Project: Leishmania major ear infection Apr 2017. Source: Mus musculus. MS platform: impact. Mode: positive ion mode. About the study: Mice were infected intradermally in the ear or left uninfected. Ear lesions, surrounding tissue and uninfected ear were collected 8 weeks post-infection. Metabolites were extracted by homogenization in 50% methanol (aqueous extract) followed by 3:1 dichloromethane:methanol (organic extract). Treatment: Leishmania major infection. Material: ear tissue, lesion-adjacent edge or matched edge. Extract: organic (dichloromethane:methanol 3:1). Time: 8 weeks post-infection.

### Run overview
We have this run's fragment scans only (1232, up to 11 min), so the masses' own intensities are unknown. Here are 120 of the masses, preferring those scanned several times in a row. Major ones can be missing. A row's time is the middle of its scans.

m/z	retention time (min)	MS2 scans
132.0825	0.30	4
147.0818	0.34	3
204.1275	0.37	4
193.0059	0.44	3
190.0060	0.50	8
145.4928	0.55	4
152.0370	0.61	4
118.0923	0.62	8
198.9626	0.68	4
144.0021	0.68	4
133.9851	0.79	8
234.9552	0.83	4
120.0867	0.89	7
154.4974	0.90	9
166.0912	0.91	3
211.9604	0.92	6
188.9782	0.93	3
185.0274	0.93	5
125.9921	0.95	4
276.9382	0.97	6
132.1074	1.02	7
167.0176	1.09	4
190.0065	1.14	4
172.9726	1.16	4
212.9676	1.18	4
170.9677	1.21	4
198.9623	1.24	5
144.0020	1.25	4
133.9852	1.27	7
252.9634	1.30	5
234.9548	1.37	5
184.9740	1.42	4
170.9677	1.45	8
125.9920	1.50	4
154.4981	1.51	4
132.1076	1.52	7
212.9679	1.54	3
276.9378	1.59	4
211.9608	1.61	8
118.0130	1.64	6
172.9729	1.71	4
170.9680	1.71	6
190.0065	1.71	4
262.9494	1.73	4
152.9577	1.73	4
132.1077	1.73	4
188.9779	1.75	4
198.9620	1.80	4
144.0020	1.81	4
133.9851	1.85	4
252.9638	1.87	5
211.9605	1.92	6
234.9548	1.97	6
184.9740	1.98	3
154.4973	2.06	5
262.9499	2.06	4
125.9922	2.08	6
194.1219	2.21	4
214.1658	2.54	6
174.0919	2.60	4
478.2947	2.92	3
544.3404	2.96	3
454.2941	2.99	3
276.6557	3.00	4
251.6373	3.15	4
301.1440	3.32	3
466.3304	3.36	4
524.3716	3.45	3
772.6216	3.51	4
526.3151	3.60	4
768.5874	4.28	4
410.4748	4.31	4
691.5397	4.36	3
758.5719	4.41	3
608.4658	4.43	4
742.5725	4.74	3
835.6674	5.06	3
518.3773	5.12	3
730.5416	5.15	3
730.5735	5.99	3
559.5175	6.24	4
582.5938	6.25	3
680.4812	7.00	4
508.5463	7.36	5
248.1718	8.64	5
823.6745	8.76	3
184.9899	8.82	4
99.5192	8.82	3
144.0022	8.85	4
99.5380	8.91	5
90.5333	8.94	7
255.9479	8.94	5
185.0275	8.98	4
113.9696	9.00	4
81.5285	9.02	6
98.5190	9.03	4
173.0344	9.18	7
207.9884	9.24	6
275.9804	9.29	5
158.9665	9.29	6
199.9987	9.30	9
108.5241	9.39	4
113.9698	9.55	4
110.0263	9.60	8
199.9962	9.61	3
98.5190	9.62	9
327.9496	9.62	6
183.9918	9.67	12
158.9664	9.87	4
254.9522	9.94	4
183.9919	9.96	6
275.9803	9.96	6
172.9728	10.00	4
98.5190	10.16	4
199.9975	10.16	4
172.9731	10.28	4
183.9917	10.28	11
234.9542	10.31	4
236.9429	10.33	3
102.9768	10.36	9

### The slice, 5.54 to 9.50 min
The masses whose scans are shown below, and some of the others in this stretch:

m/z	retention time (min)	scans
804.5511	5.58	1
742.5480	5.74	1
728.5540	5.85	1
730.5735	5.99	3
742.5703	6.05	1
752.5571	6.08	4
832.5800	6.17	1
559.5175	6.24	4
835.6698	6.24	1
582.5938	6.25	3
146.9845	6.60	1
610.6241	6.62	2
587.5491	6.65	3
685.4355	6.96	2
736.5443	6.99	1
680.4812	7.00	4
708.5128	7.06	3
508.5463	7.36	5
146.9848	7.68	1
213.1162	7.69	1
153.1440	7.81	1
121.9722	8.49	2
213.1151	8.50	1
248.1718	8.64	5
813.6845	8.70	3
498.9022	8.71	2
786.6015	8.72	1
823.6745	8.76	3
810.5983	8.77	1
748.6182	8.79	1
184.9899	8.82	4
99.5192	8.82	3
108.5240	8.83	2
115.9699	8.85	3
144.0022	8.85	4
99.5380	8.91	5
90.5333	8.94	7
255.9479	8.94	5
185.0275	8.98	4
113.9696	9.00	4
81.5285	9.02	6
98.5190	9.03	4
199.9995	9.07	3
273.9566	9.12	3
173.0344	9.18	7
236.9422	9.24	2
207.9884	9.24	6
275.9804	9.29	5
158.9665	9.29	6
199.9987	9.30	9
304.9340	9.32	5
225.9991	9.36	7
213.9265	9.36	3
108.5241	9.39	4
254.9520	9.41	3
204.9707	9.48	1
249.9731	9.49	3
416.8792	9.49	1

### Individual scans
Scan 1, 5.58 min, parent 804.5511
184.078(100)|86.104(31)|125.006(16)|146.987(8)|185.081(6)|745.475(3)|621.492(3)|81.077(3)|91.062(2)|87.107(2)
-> Probably PC 38:7, C46H78NO8P, as [M+H]+. This scan alone may not settle the call. Confidence 0.85.
Assigned peaks:
184.078: C12H10NO+

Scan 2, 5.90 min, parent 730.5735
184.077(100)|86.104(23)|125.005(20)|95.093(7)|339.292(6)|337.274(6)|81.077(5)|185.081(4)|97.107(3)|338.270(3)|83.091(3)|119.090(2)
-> Tentative composition C41H81NO7P+.
Assigned peaks:
184.077: C12H10NO+
337.274: C21H37O3+
339.292: C21H39O3+

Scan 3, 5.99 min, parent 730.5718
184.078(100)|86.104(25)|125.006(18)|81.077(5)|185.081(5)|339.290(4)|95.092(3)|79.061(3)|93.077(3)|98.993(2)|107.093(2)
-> Tentative composition C41H81NO7P+.
Assigned peaks:
184.078: C12H10NO+

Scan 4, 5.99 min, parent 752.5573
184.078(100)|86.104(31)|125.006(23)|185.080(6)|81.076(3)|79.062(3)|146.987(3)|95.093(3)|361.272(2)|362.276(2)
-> C43H79NO7P+; most likely C43H78NO7P as [M+H]+. No structure assigned. Confidence 0.87. Class: Glycerophospholipids. This scan alone may not settle the call.
Assigned peaks:
184.078: C12H10NO+

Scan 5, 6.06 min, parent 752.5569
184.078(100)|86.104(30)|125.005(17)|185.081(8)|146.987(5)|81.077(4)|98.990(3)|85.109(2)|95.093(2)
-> Tentative composition C41H80NNaO7P+. Confidence 0.77. Class: Glycerophospholipids. This ion alone may not settle the call.
Assigned peaks:
184.078: C12H10NO+

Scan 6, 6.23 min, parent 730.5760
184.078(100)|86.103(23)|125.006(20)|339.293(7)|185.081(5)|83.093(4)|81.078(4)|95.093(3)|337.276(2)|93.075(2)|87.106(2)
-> Tentative composition C41H81NO7P+.
Assigned peaks:
184.078: C12H10NO+
339.293: C21H39O3+

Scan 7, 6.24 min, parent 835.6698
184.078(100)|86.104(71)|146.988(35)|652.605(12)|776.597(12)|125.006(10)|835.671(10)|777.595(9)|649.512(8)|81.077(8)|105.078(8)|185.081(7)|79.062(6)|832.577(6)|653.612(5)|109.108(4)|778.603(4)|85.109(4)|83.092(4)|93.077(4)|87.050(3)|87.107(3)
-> C49H92N2O6P+; most likely C49H91N2O6P as [M+H]+. No structure assigned. Confidence 0.81. Class: Sphingolipids.
Assigned peaks:
184.078: C12H10NO+
649.512: C38H70N2O4P+
652.605: C44H78NO2+
776.597: C46H83NO6P+ (loss of C3H9N)
777.595: C45H82N2O6P+ (loss of C4H10)
835.671: C49H92N2O6P+ precursor

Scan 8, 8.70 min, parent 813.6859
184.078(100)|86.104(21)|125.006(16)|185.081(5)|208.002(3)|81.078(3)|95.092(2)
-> [M+H]+ of SM 42:2;O2, C47H93N2O6P. Confidence 0.95.

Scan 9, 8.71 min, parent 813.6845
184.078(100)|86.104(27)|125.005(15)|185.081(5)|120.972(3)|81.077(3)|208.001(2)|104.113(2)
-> C47H94N2O6P+; most likely C47H93N2O6P as [M+H]+. No structure assigned. Confidence 0.94. Class: Sphingolipids.
Assigned peaks:
184.078: C12H10NO+

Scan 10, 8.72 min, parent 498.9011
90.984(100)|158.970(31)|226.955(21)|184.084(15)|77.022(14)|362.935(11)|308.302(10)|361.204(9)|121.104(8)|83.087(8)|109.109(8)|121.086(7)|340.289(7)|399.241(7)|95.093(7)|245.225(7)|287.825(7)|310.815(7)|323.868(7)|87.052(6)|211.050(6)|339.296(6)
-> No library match. No formula scored well.

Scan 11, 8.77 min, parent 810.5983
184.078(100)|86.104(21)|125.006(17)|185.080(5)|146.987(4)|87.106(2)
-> C46H85NO8P+; most likely C46H84NO8P as [M+H]+. No structure assigned. Confidence 0.91. Class: Glycerophospholipids.
Assigned peaks:
184.078: C12H10NO+

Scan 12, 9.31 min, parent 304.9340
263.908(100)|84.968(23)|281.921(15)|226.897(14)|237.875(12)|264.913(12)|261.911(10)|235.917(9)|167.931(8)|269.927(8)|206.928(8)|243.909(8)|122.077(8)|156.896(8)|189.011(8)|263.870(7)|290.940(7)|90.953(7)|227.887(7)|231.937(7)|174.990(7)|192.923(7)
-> Likely inorganic or metal-containing ion. This scan alone may not settle the call. Confidence 0.78.

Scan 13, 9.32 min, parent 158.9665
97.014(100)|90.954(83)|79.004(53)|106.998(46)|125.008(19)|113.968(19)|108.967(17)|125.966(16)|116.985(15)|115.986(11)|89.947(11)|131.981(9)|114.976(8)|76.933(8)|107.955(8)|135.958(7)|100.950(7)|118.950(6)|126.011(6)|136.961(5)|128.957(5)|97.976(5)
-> Likely salt cluster ion. Confidence 0.80.

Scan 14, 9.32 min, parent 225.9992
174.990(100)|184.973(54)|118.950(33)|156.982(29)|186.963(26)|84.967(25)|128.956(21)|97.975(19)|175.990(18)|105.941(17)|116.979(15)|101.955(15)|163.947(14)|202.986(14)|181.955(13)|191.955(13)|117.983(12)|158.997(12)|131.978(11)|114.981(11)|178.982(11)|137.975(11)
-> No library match. Tentative formulas, best first: C9H8NO2S2+ 0.15.

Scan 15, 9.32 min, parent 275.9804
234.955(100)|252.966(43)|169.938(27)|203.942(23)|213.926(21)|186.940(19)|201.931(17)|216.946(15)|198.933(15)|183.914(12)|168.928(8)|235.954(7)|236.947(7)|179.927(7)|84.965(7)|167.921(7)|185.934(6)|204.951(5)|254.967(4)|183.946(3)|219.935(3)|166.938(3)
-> Likely inorganic or metal-containing ion. This scan alone may not settle the call. Confidence 0.78.

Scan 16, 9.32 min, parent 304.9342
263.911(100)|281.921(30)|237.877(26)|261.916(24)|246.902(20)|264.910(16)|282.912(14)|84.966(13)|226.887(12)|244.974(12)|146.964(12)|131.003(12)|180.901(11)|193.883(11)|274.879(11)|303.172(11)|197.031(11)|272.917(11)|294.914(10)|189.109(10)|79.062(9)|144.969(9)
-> Likely inorganic or metal-containing ion. This scan alone may not settle the call. Confidence 0.77.

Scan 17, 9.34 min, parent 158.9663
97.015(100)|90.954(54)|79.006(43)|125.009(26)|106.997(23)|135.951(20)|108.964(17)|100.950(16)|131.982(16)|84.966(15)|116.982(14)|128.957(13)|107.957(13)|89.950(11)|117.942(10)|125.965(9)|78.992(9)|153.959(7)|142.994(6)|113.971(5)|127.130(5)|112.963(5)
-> Likely salt cluster ion. Confidence 0.80.

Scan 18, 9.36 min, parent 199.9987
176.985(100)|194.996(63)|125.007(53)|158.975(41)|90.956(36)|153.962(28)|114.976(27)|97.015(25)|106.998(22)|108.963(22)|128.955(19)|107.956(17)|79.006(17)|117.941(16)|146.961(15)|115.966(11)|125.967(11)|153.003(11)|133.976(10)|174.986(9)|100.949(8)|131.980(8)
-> Likely inorganic or metal-containing ion. Confidence 0.80.

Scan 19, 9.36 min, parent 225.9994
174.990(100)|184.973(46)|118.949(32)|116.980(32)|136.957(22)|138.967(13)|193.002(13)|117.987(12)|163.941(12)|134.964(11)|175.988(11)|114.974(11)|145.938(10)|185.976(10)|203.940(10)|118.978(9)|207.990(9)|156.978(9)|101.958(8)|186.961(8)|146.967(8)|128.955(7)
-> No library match. Tentative formulas, best first: C9H8NO2S2+ 0.43.

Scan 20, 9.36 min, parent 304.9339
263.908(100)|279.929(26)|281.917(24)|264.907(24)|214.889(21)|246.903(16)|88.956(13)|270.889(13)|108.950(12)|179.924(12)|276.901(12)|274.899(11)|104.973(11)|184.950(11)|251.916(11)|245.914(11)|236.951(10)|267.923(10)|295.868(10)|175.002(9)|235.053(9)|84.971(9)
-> Likely inorganic or metal-containing ion. This scan alone may not settle the call. Confidence 0.78.

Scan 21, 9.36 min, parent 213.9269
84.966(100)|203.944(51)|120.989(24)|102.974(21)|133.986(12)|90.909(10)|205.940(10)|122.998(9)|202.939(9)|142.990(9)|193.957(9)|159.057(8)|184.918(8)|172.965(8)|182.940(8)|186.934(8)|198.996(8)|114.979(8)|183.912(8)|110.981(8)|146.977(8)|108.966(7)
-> Likely inorganic or metal-containing ion. This scan alone may not settle the call. Confidence 0.77.

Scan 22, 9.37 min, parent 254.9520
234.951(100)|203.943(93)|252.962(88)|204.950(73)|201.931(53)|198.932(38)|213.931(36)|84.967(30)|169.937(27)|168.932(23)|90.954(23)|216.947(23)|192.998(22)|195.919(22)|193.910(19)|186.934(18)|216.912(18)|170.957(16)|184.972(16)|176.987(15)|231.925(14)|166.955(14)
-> Likely inorganic or metal-containing ion. This scan alone may not settle the call. Confidence 0.78.

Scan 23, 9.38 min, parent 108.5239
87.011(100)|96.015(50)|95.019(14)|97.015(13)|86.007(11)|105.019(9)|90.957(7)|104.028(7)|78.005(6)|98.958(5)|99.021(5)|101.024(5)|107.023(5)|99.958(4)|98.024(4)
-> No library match. No formula scored well.

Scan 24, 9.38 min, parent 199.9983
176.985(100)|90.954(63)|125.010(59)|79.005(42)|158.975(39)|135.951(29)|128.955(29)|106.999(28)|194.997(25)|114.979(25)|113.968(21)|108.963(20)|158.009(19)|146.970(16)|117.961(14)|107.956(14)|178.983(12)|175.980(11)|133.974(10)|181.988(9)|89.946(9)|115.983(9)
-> Likely inorganic or metal-containing ion. Confidence 0.80.

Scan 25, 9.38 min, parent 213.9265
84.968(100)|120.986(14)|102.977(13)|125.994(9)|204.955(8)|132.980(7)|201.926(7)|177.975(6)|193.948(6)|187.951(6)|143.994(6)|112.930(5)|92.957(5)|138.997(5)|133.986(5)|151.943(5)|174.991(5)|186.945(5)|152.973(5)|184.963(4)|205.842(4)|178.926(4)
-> Likely inorganic or metal-containing ion. This scan alone may not settle the call. Confidence 0.76.

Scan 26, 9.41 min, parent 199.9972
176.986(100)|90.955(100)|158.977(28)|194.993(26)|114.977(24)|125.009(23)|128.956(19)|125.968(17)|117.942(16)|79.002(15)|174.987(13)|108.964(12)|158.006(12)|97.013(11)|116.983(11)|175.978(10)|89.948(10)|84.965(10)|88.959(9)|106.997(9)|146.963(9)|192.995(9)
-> Likely inorganic or metal-containing ion. Confidence 0.80.

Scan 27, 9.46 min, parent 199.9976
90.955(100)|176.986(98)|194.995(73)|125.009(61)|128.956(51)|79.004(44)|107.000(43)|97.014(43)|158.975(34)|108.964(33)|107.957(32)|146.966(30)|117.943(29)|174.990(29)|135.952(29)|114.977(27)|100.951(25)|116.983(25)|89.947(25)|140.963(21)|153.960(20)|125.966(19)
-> Likely inorganic or metal-containing ion. Confidence 0.80.

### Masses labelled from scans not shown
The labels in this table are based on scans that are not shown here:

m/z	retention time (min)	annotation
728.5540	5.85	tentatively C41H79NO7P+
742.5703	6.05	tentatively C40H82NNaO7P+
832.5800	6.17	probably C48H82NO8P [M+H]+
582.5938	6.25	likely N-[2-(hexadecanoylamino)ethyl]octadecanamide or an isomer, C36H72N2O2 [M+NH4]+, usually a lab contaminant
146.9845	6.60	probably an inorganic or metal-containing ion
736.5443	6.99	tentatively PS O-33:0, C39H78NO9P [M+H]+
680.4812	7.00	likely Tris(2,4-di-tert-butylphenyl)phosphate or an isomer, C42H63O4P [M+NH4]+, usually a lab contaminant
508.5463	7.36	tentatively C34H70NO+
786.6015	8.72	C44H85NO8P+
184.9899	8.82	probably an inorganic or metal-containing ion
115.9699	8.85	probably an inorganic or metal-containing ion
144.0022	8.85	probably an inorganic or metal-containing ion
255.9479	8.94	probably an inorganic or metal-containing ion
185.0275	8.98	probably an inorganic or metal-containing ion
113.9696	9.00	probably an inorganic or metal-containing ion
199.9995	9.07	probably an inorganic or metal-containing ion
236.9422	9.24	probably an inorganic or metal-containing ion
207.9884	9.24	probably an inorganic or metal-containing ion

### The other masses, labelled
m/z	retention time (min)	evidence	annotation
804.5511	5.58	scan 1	likely PC 38:7, C46H78NO8P [M+H]+
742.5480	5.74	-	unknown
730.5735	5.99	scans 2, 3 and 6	tentatively C41H81NO7P+
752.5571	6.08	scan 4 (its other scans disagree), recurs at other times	probably C43H78NO7P [M+H]+ (perhaps background, or a peak's tail)
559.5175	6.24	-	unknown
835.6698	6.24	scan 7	probably C49H91N2O6P [M+H]+
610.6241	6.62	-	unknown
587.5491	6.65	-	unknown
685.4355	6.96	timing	probably [M+Na]+ of the molecule that gives 680.4812 (likely Tris(2,4-di-tert-butylphenyl)phosphate or an isomer), usually a lab contaminant
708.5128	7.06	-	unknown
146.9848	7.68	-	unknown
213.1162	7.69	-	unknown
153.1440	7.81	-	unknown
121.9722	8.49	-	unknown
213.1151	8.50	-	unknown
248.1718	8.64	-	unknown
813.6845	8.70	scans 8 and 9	SM 42:2;O2, C47H93N2O6P [M+H]+
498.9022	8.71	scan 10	unknown
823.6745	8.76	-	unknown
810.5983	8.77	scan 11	probably C46H84NO8P [M+H]+
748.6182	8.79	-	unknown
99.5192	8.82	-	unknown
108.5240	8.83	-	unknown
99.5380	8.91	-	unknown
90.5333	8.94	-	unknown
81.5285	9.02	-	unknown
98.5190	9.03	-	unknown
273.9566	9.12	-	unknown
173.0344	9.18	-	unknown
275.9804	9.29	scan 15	probably an inorganic or metal-containing ion
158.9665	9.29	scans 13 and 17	probably a salt cluster ion
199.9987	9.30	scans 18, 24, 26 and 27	probably an inorganic or metal-containing ion
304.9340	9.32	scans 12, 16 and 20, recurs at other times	probably an inorganic or metal-containing ion (perhaps background, or a peak's tail)
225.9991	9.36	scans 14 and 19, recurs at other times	unknown (perhaps background, or a peak's tail)
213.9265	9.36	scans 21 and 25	probably an inorganic or metal-containing ion
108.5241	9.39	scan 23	unknown
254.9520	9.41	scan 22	probably an inorganic or metal-containing ion
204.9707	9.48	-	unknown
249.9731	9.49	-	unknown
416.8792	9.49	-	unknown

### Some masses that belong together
- At 7.00 min, 2 masses probably come from one molecule, likely Tris(2,4-di-tert-butylphenyl)phosphate or an isomer (C42H63O4P), usually a lab contaminant: 680.4812 [M+NH4]+ and 685.4355 [M+Na]+.